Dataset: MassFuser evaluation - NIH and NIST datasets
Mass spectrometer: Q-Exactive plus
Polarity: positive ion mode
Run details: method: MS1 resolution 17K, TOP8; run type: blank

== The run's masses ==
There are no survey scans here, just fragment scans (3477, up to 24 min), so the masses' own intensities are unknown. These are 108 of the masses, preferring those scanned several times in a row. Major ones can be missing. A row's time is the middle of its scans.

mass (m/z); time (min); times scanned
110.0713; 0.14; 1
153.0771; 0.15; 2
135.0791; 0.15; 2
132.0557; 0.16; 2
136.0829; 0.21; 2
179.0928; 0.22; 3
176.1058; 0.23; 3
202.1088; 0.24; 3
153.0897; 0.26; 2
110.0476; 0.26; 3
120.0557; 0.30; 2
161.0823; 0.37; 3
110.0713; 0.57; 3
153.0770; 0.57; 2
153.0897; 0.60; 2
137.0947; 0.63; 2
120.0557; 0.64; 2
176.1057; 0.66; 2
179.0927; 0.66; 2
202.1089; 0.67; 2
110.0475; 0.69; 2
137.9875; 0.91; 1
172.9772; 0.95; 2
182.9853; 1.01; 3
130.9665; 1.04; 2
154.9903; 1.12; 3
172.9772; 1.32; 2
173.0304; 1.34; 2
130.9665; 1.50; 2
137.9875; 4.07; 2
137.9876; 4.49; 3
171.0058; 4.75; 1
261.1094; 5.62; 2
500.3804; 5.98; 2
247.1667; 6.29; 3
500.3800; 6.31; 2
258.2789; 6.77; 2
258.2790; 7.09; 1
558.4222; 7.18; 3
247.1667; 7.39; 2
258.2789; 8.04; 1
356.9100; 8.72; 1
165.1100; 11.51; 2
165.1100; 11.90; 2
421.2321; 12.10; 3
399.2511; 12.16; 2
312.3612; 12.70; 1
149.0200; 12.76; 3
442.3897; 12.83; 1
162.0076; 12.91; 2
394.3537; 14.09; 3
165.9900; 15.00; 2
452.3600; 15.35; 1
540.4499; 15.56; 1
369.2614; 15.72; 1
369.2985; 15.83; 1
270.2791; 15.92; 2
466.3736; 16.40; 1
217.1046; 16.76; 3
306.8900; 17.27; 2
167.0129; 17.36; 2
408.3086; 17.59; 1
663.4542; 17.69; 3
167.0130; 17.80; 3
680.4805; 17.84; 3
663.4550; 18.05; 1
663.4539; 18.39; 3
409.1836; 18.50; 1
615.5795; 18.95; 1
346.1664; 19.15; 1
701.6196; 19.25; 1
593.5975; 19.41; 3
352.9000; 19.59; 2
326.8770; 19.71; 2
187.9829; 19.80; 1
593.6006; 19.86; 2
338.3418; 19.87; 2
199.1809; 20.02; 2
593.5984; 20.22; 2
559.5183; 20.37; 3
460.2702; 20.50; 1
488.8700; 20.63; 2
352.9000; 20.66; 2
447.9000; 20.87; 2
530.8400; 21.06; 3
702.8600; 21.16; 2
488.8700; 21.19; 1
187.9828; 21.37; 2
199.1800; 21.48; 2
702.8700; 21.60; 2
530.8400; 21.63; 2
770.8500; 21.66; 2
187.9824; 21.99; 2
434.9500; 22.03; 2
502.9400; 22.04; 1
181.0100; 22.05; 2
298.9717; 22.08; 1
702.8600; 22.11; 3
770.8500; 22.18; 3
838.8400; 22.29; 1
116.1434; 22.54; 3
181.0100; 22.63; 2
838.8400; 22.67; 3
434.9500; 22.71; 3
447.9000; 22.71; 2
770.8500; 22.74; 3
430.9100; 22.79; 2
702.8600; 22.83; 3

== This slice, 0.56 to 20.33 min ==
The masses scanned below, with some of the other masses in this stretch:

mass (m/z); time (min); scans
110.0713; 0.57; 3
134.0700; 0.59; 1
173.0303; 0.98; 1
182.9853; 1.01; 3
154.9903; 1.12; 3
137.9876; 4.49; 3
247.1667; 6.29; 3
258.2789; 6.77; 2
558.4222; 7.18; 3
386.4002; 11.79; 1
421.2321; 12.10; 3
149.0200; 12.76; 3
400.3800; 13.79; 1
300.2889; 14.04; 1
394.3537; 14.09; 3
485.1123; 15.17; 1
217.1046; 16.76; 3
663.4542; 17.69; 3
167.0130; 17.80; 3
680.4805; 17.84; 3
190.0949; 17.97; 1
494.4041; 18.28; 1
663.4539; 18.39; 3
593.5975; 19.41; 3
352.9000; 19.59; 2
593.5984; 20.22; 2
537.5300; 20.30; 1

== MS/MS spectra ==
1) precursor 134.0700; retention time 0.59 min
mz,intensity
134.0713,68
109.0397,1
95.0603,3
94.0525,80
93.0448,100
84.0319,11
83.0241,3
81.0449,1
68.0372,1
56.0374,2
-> The ion is C7H8N3+.
Assigned peaks: 134.0713 C7H8N3+ precursor; 93.0448 C5H5N2+ (C2H3N lost)

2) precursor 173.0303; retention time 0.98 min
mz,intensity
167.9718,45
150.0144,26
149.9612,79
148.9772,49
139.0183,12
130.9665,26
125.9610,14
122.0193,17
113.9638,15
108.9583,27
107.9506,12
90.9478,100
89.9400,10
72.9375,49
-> Reads as inorganic or metal-containing ion.

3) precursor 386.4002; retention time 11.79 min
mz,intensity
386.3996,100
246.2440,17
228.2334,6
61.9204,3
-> The ion is C24H52NO2+.
Assigned peaks: 386.3996 C24H52NO2+ precursor; 246.2440 C14H32NO2+; 228.2334 C14H30NO+
Possible structures (probability): didecyl-(2,3-dihydroxypropyl)-methylazanium, CCCCCCCCCC[N+](C)(CCCCCCCCCC)CC(O)CO as [M]+, p=0.28; didecyl-bis(2-hydroxyethyl)azanium, CCCCCCCCCC[N+](CCO)(CCO)CCCCCCCCCC as [M]+, p=0.03; N,N-didecoxybutan-1-amine, CCCCCCCCCCON(CCCC)OCCCCCCCCCC as [M+H]+, p=0.03; none of these, p=0.66

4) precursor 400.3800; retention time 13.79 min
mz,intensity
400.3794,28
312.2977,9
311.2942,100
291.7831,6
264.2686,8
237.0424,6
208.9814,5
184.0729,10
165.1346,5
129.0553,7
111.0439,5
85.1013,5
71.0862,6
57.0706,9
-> The ion is C24H50NO3+.
Assigned peaks: 400.3794 C24H50NO3+ precursor; 311.2942 C20H39O2+ (C4H11NO lost); 129.0553 C6H9O3+; 111.0439 C6H7O2+; 85.1013 C6H13+; 71.0862 C5H11+; 57.0706 C4H9+

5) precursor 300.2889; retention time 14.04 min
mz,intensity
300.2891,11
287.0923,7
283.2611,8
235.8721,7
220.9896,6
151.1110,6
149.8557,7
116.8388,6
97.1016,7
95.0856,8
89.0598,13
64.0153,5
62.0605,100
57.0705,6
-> Fragments are those of a N-acylethanolamine. Mass fits NAE 16:0, C18H37NO2, as [M+H]+.
Assigned peaks: 300.2891 C18H38NO2+ precursor; 283.2611 C18H35O2+ (NH3 lost); 151.1110 C10H15O+; 97.1016 C7H13+; 95.0856 C7H11+; 62.0605 C2H8NO+; 57.0705 C4H9+

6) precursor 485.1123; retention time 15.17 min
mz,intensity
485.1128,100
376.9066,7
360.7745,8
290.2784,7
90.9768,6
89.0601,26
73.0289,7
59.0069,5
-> The ion is C23H21F3N2NaO3S+. Another ion of the same compound would help confirm this.
Assigned peaks: 485.1128 C23H21F3N2NaO3S+ precursor; 73.0289 C3H5O2+

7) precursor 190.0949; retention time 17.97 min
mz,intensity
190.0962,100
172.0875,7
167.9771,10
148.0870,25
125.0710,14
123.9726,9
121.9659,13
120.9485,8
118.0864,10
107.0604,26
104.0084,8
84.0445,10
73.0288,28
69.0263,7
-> The ion is C10H12N3O+.
Assigned peaks: 190.0962 C10H12N3O+ precursor; 172.0875 C10H10N3+ (H2O lost); 148.0870 C8H10N3+ (C2H2O lost); 125.0710 C6H9N2O+ (C4H3N lost); 107.0604 C6H7N2+ (C4H5NO lost); 84.0445 C4H6NO+
Possible structures for C10H11N3O [M+H]+ (probability): Cc1cc(C)n2c(=O)cc(C)nc2n1 (in silico), p=0.12; none of these, p=0.88

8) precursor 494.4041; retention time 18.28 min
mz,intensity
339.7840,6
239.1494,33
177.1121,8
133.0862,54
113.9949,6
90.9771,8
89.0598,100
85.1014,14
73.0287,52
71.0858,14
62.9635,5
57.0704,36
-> Ion C26H56NO7+, likely [M+NH4]+ of C26H52O7; structure open. Class: Carboxylic acids and derivatives.
Assigned peaks: 239.1494 C10H23O6+; 85.1014 C6H13+; 73.0287 C3H5O2+; 71.0858 C5H11+; 57.0704 C4H9+
Possible structures for C26H52O7 [M+NH4]+ (probability): CCCCCCCCCCCCCCCOCCOCCOCCOCCOCCOC=O (in silico), p=0.09; CCCCCCCCCCCCCCCC(=O)OCCOCCOCCOCCOCCO, p=0.05; none of these, p=0.86

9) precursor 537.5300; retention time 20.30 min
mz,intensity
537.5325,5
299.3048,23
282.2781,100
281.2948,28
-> Ion C34H69N2O2+, likely [M+H]+ of C34H68N2O2; structure open. Class: Fatty Acyls.
Assigned peaks: 537.5325 C34H69N2O2+ precursor; 299.3048 C18H39N2O+; 282.2781 C18H36NO+; 281.2948 C18H37N2+
Possible structures for C34H68N2O2 [M+H]+ (probability): N-[2-(hexadecanoylamino)ethyl]hexadecanamide, CCCCCCCCCCCCCCCC(=O)NCCNC(=O)CCCCCCCCCCCCCCC, p=0.58; 2-hexyl-N-[2-(2-hexyldecanoylamino)ethyl]decanamide, CCCCCCCCC(CCCCCC)C(=O)NCCNC(=O)C(CCCCCC)CCCCCCCC, p=0.04; none of these, p=0.38

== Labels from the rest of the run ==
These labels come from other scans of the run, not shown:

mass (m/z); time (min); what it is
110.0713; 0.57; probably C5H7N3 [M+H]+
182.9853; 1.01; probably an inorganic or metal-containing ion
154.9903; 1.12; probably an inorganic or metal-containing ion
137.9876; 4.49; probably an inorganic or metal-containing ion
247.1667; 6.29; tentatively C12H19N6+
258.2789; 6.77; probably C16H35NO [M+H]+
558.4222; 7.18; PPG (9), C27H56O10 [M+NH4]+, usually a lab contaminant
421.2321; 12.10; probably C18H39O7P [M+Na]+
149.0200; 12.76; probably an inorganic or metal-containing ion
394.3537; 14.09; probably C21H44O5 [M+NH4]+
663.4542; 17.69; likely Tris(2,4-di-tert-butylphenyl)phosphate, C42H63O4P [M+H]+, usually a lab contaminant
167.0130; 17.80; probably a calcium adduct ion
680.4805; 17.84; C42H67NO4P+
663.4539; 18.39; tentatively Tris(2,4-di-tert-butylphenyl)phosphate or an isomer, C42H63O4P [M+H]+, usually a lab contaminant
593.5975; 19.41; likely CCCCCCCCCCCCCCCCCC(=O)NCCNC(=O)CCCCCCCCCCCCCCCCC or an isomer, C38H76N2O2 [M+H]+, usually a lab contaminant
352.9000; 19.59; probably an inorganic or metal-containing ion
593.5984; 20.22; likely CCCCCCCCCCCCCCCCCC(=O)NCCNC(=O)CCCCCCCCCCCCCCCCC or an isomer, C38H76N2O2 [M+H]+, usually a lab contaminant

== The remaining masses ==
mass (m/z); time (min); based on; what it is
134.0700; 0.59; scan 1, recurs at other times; C7H8N3+ (perhaps background, or a peak's tail)
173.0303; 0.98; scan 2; probably an inorganic or metal-containing ion
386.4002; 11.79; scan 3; C24H52NO2+
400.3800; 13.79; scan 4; C24H50NO3+
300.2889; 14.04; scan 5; NAE 16:0, C18H37NO2 [M+H]+
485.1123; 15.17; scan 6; probably C23H21F3N2NaO3S+
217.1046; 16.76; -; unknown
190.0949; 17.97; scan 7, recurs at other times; C10H12N3O+ (perhaps background, or a peak's tail)
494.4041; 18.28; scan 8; probably C26H52O7 [M+NH4]+
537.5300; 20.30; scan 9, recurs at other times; probably C34H68N2O2 [M+H]+ (perhaps background, or a peak's tail)